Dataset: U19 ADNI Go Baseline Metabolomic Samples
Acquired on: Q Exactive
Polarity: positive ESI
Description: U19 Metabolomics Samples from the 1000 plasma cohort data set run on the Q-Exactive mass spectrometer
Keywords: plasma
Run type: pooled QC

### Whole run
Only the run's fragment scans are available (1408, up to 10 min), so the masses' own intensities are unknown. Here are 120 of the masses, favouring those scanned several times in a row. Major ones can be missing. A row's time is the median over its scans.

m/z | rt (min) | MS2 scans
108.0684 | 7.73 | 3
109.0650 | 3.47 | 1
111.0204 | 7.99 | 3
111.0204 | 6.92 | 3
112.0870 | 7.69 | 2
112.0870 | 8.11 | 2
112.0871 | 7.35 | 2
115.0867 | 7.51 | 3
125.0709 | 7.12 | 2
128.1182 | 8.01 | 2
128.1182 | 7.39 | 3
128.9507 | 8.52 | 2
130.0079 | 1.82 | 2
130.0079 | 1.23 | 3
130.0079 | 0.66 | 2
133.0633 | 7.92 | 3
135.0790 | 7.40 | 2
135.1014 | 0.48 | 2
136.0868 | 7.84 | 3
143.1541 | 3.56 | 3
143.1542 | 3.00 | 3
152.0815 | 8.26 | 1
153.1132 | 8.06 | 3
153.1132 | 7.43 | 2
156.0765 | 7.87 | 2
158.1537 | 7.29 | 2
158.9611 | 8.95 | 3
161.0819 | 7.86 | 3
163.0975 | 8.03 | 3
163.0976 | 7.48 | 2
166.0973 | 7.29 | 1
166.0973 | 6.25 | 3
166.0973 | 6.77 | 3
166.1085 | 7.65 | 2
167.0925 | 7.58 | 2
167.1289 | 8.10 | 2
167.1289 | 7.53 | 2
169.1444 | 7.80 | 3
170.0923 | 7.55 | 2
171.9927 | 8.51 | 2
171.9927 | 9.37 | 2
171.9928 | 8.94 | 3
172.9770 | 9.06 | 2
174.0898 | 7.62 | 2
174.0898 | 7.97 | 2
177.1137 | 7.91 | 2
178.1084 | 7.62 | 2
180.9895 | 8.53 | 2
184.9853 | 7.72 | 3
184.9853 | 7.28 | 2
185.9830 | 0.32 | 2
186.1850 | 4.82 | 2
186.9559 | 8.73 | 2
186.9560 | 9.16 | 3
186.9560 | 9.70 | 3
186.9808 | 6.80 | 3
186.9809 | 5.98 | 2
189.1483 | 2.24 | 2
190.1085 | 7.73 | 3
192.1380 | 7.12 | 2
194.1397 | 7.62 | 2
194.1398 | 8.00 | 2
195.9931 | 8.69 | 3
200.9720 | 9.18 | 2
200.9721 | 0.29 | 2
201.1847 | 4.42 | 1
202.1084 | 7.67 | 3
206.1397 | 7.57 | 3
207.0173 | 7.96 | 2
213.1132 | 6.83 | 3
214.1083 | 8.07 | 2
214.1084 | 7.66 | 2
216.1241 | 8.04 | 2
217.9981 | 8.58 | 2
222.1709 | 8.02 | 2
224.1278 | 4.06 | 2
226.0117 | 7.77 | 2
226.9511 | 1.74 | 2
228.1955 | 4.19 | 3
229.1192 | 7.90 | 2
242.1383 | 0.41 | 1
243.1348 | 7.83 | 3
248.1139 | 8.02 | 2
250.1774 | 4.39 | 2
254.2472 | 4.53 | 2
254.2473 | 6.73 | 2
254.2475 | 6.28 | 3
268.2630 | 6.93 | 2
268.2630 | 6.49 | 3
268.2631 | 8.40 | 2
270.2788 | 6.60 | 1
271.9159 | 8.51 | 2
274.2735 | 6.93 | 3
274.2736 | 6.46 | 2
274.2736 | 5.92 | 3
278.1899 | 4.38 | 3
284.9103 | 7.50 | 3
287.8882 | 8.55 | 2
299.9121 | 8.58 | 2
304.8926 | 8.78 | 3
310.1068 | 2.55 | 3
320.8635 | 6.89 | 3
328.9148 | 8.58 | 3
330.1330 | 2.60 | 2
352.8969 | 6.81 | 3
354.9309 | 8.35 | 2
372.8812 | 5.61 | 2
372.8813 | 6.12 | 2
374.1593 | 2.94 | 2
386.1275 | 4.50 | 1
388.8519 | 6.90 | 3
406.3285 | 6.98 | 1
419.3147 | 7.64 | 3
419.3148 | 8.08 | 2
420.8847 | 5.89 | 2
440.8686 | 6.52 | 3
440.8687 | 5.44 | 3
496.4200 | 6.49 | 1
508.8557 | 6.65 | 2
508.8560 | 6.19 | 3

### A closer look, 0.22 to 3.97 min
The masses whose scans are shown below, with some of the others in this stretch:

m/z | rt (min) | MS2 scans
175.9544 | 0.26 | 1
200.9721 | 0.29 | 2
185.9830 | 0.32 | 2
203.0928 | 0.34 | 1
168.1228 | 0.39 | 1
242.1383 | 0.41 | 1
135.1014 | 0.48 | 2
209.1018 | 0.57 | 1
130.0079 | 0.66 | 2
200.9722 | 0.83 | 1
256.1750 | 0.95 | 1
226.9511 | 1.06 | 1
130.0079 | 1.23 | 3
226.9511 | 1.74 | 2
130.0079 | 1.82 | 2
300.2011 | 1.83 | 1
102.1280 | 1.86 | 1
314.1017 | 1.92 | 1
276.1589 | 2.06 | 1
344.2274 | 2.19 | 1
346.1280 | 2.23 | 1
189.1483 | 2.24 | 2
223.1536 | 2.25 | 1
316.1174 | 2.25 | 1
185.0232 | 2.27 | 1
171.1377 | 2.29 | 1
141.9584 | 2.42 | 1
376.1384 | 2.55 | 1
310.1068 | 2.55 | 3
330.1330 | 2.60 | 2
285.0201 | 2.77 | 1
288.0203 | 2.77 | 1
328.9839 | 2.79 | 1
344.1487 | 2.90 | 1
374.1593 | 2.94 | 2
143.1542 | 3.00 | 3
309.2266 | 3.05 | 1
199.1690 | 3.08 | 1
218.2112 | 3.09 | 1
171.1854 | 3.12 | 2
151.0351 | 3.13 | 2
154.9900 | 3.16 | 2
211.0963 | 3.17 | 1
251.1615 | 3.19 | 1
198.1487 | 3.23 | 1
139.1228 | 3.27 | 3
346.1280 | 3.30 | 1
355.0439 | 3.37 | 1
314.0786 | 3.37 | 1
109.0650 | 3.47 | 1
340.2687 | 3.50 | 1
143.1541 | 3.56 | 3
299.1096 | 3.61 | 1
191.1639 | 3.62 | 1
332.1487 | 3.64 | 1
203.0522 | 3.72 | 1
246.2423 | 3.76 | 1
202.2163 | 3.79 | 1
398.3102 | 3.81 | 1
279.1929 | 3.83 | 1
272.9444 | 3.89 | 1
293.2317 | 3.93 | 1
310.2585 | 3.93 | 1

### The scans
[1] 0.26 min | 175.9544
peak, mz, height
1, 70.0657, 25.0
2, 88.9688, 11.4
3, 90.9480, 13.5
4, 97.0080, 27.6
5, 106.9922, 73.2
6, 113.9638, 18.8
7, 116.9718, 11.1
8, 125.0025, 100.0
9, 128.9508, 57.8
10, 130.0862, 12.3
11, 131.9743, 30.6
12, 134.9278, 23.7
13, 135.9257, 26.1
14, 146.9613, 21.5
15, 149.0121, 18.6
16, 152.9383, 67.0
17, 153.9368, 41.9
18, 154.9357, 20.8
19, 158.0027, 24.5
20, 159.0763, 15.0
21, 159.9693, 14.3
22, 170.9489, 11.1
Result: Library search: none. Formula: undetermined.

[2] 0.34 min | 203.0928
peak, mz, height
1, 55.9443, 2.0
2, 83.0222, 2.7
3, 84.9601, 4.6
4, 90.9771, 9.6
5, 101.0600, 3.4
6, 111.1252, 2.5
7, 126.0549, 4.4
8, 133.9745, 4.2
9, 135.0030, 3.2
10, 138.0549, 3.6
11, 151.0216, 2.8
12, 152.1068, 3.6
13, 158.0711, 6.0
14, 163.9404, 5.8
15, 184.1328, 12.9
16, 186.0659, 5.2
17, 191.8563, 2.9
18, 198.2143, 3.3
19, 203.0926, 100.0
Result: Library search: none. Formula: undetermined. Neutral losses: NH3 to 186.0659, CH3NO to 158.0711. Fragments with one fitting formula: 158.0711 C9H8N3+, 126.0549 C6H8NO2+, 101.0600 C5H9O2+.

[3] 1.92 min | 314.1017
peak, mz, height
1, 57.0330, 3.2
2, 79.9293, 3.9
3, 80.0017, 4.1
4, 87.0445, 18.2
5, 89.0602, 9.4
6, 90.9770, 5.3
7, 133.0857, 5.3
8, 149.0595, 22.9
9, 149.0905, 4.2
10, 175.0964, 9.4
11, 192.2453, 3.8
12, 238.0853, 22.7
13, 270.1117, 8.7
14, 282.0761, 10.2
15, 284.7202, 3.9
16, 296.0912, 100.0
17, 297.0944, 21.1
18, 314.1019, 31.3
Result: C17H16NO5+; most likely C17H15NO5 as [M+H]+. No structure assigned.
Annotated peaks: 87.0445 C4H7O2+; 149.0595 C9H9O2+; 270.1117 C16H16NO3+ (CO2 lost); 282.0761 C16H12NO4+ (CH4O lost); 296.0912 C17H14NO4+ (H2O lost); 314.1019 C17H16NO5+ precursor

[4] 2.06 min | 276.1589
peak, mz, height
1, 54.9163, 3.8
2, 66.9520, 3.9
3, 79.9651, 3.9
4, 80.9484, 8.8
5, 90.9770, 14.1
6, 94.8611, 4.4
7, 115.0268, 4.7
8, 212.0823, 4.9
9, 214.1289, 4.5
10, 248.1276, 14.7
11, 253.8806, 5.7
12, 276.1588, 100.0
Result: Tentative composition C16H22NO3+.

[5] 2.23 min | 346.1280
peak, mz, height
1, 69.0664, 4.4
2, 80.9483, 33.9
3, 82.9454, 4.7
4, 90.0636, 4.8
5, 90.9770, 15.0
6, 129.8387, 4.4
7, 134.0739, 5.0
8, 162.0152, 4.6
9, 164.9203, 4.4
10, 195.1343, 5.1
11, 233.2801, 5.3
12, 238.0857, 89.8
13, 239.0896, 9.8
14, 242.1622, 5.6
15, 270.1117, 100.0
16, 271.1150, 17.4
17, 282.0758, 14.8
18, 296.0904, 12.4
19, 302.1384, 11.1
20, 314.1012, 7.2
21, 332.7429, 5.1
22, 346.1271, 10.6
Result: Tentative composition C18H20NO6+. This spectrum alone may not be enough to confirm it.
Annotated peaks: 238.0857 C15H12NO2+; 270.1117 C16H16NO3+ (C2H4O3 lost); 282.0758 C16H12NO4+; 302.1384 C17H20NO4+ (CO2 lost); 314.1012 C17H16NO5+ (CH4O lost); 346.1271 C18H20NO6+ precursor

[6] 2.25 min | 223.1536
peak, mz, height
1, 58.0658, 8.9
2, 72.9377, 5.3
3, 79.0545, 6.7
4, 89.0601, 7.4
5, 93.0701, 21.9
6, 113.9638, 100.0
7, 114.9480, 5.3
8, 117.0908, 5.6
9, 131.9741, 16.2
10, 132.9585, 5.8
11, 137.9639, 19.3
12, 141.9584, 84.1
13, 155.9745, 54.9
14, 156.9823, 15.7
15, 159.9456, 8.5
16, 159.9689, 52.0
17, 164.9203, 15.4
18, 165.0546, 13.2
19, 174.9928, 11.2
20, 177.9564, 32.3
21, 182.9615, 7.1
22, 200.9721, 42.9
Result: Tentative composition C10H23O5+. Much of the strong signal is not assigned to this ion.

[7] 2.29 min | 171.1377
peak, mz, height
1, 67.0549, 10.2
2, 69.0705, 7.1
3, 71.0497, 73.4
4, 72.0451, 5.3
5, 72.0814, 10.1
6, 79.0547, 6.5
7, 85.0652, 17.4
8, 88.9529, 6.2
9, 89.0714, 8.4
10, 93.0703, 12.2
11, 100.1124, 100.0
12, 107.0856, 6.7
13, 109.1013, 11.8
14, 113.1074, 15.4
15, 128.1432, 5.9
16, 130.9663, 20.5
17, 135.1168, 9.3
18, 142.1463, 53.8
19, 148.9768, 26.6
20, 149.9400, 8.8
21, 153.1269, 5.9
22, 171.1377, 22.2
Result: C10H19O2+; most likely C10H18O2 as [M+H]+. No structure assigned. Much of the strong signal is not assigned to this ion.

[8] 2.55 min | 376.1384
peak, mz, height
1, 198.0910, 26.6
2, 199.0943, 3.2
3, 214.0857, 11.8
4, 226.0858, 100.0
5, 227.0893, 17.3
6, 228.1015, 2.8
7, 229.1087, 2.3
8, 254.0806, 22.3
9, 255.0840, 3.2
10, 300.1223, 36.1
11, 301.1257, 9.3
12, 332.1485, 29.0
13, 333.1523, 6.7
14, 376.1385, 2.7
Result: C19H22NO7+; most likely C19H21NO7 as [M+H]+. No structure assigned.
Annotated peaks: 198.0910 C13H12NO+; 214.0857 C13H12NO2+; 226.0858 C14H12NO2+; 254.0806 C15H12NO3+; 300.1223 C17H18NO4+ (C2H4O3 lost); 332.1485 C18H22NO5+ (CO2 lost); 376.1385 C19H22NO7+ precursor

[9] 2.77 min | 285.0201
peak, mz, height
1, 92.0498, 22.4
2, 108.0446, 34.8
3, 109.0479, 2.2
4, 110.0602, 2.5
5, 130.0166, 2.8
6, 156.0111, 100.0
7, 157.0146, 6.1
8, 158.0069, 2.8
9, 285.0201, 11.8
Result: [M+H]+, C10H9ClN4O2S, Nc1ccc(S(=O)(=O)Nc2ccc(Cl)nn2)cc1, Sulfachloropyridazine [level 2] Ambiguous: Sulfaclozine (Nc1ccc(S(=O)(=O)Nc2cncc(Cl)n2)cc1) fits too.
Annotated peaks: 92.0498 C6H6N+; 108.0446 C6H6NO+; 110.0602 C6H8NO+; 130.0166 C4H5ClN3+; 156.0111 C6H6NO2S+; 285.0201 C10H10ClN4O2S+ precursor

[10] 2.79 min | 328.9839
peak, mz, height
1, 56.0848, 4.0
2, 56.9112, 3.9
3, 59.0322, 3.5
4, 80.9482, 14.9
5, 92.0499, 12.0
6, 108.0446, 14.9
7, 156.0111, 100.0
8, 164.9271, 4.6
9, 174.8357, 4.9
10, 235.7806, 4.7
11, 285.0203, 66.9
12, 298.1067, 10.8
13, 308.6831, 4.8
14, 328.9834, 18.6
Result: Comes out with scan 9, and the two masses fit one molecule, C10H9ClN4O2S, as [M+H]+ there and [M+2Na-H]+ here. From this scan alone: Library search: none. Formula: undetermined. Fragments with one fitting formula: 108.0446 C6H6NO+, 92.0499 C6H6N+.

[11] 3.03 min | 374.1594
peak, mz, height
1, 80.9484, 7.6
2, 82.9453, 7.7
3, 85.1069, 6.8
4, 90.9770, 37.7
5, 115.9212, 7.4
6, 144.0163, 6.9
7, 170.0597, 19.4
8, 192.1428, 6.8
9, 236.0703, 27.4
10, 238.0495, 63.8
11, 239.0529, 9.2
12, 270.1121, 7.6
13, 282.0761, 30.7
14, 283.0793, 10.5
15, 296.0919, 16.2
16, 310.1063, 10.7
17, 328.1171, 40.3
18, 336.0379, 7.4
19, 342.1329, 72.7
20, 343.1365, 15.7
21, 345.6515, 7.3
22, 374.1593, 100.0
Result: C20H24NO6+; most likely C20H23NO6 as [M+H]+. No structure assigned.

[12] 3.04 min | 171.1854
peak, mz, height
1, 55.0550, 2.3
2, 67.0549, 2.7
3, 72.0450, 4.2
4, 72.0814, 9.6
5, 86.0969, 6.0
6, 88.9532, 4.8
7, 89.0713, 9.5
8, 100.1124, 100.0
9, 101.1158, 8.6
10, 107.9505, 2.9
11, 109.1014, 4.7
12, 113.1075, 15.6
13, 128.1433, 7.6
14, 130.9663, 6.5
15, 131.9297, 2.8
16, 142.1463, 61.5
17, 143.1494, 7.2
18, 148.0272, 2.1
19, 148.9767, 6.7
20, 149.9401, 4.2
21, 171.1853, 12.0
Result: C10H23N2+; most likely C10H22N2 as [M+H]+. No structure assigned.
Annotated peaks: 72.0814 C4H10N+ (C6H13N lost); 86.0969 C5H12N+ (C5H11N lost); 100.1124 C6H14N+ (C4H9N lost); 113.1075 C6H13N2+ (C4H10 lost); 128.1433 C8H18N+ (C2H5N lost); 171.1853 C10H23N2+ precursor
Possible structures for C10H22N2 [M+H]+ (probability): N,N,N',N'-tetraethylethene-1,2-diamine, CCN(C=CN(CC)CC)CC 0.17; not listed 0.83

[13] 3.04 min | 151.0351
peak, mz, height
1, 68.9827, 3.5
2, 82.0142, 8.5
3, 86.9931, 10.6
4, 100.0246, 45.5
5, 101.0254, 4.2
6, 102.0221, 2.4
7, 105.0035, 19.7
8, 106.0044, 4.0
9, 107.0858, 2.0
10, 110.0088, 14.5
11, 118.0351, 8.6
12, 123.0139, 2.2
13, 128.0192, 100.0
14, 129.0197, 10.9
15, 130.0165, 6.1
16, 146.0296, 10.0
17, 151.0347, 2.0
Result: Likely magnesium adduct ion: MgC5H7N2O2+.

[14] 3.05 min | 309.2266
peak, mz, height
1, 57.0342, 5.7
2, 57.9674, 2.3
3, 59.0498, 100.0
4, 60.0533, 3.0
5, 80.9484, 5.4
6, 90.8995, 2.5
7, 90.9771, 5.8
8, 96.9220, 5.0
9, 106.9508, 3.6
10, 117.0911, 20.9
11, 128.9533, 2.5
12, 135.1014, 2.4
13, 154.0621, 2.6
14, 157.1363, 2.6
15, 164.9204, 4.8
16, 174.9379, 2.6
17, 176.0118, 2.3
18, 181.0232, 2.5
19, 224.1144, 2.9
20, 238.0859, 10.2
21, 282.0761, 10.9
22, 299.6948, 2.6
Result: [M+H]+ of C15H32O6; a weak lead is PPG (5), CC(O)COC(C)COC(C)COC(C)COC(C)CO or something close to it. This scan alone may not settle the call.
Annotated peaks: 57.0342 C3H5O+; 59.0498 C3H7O+; 117.0911 C6H13O2+
Possible structures for C15H32O6 [M+H]+ (probability): PPG (5), CC(O)COC(C)COC(C)COC(C)COC(C)CO 0.41; CC(O)COCC(C)OC(C)COCC(C)OC(C)CO 0.04; CC(O)CC(C)(C)OOC(C)(C)OOC(C)(C)CC(C)O 0.04; 1,2,3-Tris((1-ethoxy)ethoxy)propane, CCOC(C)OCC(COC(C)OCC)OC(C)OCC 0.03; 2-[2,3-bis(1-hydroxypropan-2-yloxy)hexoxy]propan-1-ol, CCCC(OC(C)CO)C(COC(C)CO)OC(C)CO 0.03; not listed 0.45

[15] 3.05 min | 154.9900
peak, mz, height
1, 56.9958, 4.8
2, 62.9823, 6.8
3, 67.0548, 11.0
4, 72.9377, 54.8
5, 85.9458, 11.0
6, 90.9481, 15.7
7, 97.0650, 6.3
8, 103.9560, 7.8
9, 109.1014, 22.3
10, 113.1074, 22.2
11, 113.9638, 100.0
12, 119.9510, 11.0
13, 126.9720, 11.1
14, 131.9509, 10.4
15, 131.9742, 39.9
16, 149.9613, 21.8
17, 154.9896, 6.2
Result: Likely iron adduct ion: FeC4H7N2O+.

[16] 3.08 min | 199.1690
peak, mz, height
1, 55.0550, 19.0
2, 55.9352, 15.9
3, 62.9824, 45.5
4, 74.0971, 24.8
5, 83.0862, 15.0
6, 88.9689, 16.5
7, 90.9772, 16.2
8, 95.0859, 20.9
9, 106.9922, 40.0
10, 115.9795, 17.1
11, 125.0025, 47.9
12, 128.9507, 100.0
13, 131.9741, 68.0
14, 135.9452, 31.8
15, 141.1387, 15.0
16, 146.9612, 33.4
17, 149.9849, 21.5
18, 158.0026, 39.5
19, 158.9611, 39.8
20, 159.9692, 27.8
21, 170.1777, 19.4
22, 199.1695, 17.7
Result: C12H23O2+; most likely C12H22O2 as [M+H]+. No structure assigned. Much of the strong signal is not assigned to this ion.

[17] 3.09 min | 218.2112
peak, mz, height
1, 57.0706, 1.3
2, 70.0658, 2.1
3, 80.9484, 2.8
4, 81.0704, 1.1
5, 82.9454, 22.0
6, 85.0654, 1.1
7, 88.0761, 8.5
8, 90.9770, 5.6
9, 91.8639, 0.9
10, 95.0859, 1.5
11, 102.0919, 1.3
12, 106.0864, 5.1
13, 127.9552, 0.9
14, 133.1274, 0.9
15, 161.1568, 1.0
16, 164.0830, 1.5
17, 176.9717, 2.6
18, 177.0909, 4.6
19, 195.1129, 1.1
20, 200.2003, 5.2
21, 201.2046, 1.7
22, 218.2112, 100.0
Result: Ion formula C12H28NO2+; adduct and structure open.

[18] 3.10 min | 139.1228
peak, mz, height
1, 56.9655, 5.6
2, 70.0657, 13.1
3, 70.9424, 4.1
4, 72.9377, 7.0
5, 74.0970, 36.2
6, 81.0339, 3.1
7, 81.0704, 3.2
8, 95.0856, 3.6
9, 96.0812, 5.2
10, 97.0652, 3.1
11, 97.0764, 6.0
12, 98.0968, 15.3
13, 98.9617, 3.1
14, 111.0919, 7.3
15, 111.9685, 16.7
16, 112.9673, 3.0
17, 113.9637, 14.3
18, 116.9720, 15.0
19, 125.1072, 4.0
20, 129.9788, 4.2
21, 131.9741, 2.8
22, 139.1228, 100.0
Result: Tentative composition C8H15N2+. This spectrum alone may not be enough to confirm it.
Annotated peaks: 70.0657 C4H8N+ (C4H7N lost); 74.0970 C4H12N+ (C4H3N lost); 81.0704 C6H9+ (C2H6N2 lost); 95.0856 C7H11+ (CH4N2 lost); 96.0812 C6H10N+ (C2H5N lost); 97.0764 C5H9N2+ (C3H6 lost); 98.0968 C6H12N+ (C2H3N lost); 111.0919 C6H11N2+ (C2H4 lost); 125.1072 C7H13N2+ (CH2 lost); 139.1228 C8H15N2+ precursor

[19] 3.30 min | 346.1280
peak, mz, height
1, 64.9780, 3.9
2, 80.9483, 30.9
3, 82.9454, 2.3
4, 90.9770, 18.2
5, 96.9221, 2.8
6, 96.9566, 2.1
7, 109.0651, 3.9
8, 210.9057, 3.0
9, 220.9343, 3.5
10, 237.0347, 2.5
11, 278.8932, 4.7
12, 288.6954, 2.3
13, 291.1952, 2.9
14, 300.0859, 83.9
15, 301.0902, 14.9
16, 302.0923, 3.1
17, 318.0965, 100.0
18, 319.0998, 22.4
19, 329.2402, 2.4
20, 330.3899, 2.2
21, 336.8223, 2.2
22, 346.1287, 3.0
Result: C18H20NO6+; most likely C18H19NO6 as [M+H]+. No structure assigned. This ion alone may not settle the call.
Annotated peaks: 300.0859 C16H14NO5+ (C2H6O lost); 318.0965 C16H16NO6+ (C2H4 lost); 346.1287 C18H20NO6+ precursor

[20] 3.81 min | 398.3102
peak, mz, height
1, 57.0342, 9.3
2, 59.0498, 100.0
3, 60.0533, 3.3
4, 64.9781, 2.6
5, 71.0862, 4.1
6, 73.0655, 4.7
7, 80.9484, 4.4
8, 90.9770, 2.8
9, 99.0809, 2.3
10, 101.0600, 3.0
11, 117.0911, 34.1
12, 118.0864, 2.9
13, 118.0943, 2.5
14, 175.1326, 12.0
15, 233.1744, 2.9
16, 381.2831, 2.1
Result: [M+NH4]+ of C19H40O7; a weak lead is COC(C)COC(C)COC(C)COC(C)COC(C)COC(C)CO or something close to it.
Annotated peaks: 57.0342 C3H5O+; 59.0498 C3H7O+; 71.0862 C5H11+; 73.0655 C4H9O+; 117.0911 C6H13O2+; 175.1326 C9H19O3+
Possible structures for C19H40O7 [M+NH4]+ (probability): COC(C)COC(C)COC(C)COC(C)COC(C)COC(C)CO 0.06; COCC(C)OCC(C)OCC(C)OCC(C)OCC(C)OCC(C)O 0.04; not listed 0.90

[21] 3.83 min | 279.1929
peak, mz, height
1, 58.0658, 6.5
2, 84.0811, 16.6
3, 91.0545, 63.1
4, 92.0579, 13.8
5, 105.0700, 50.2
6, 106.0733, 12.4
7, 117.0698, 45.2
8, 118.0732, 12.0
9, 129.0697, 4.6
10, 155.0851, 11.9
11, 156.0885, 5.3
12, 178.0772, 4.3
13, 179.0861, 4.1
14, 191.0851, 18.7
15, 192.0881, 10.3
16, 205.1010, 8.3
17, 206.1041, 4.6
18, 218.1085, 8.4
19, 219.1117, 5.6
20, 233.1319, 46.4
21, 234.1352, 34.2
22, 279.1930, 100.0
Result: Ion formula C20H24N+; adduct and structure open. Likely class: Dibenzocycloheptenes. What was isolated is the M+1 isotope of that ion.

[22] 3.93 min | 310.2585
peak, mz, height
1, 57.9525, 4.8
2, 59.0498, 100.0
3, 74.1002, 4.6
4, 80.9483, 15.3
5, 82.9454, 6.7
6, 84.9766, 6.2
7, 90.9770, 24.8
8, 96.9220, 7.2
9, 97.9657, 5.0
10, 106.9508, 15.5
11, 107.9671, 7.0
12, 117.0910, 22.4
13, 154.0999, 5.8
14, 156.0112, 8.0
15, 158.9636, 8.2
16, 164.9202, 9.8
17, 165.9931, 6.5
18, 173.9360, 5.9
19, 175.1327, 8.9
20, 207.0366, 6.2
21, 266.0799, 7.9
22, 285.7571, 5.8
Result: Tentative composition C15H36NO5+. This ion alone may not settle the call.
Annotated peaks: 59.0498 C3H7O+; 117.0910 C6H13O2+

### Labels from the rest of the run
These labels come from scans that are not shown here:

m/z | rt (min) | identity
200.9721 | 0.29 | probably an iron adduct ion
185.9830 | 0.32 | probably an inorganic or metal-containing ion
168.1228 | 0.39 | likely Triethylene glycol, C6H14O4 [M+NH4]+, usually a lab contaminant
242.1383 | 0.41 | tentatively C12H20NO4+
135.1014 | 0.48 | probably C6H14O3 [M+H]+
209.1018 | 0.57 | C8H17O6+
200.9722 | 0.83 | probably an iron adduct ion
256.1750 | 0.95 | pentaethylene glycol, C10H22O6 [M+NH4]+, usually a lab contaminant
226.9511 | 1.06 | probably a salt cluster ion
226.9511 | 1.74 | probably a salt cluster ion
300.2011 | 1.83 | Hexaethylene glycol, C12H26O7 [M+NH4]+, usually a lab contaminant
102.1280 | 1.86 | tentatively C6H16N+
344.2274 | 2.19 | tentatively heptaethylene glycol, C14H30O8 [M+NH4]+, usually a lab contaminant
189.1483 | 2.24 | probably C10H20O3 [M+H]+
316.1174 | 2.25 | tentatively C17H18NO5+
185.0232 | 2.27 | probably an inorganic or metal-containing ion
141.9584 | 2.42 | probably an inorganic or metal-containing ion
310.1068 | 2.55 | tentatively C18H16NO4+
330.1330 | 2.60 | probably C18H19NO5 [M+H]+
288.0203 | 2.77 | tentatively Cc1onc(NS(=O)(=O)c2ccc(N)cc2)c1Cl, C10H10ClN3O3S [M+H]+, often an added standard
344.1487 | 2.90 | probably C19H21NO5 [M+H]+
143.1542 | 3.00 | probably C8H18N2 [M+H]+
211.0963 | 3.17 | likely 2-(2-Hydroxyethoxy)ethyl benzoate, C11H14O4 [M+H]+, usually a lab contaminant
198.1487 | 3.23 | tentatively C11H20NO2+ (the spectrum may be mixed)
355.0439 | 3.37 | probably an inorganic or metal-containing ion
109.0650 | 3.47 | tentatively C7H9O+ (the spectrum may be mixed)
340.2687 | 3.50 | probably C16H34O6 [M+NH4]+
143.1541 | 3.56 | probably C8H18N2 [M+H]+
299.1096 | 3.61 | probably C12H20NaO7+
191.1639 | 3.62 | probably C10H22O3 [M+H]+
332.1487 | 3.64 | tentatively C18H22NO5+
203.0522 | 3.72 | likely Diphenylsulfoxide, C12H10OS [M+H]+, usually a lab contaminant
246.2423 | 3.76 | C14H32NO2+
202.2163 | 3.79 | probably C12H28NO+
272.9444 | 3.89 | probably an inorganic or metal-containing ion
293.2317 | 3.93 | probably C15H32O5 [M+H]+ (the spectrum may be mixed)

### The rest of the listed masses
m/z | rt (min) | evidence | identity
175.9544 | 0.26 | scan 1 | unlabelled
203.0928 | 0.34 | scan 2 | unlabelled
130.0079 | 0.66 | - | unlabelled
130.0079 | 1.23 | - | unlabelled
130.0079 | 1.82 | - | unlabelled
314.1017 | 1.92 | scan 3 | probably C17H15NO5 [M+H]+
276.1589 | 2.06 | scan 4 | tentatively C16H22NO3+
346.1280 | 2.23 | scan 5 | tentatively C18H20NO6+
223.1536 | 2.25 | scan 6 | tentatively C10H23O5+ (the spectrum may be mixed)
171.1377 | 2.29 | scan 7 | probably C10H18O2 [M+H]+ (the spectrum may be mixed)
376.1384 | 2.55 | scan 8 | probably C19H21NO7 [M+H]+
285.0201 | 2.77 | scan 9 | putatively Sulfachloropyridazine or an isomer, C10H9ClN4O2S [M+H]+, often an added standard
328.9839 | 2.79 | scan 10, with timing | probably [M+2Na-H]+ of the molecule that gives 285.0201 (putatively Sulfachloropyridazine or an isomer), often an added standard
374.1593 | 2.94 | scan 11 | probably C20H23NO6 [M+H]+
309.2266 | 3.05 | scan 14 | tentatively PPG (5) or an isomer, C15H32O6 [M+H]+, usually a lab contaminant
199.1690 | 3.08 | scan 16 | probably C12H22O2 [M+H]+ (the spectrum may be mixed)
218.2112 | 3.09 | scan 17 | probably C12H28NO2+
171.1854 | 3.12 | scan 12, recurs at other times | probably C10H22N2 [M+H]+ (perhaps background, or a peak's tail)
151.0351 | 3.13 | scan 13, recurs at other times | probably a magnesium adduct ion (perhaps background, or a peak's tail)
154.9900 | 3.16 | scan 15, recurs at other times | probably an iron adduct ion (perhaps background, or a peak's tail)
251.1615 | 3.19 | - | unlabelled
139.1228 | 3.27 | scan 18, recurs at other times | tentatively C8H15N2+ (perhaps background, or a peak's tail)
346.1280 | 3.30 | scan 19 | probably C18H19NO6 [M+H]+
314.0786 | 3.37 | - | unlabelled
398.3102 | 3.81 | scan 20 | tentatively COC(C)COC(C)COC(C)COC(C)COC(C)COC(C)CO or an isomer, C19H40O7 [M+NH4]+, usually a lab contaminant
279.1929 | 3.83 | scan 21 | perhaps an isotope peak of C20H24N+
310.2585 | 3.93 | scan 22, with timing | probably [M+NH4]+ of the molecule that gives 293.2317 (C15H32O5)

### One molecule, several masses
- At 2.77 min, 2 masses probably come from one molecule, putatively Sulfachloropyridazine or an isomer (C10H9ClN4O2S), often an added standard: 285.0201 [M+H]+ and 328.9839 [M+2Na-H]+.
- At 3.93 min, 2 masses probably come from one molecule, C15H32O5: 293.2317 [M+H]+ and 310.2585 [M+NH4]+.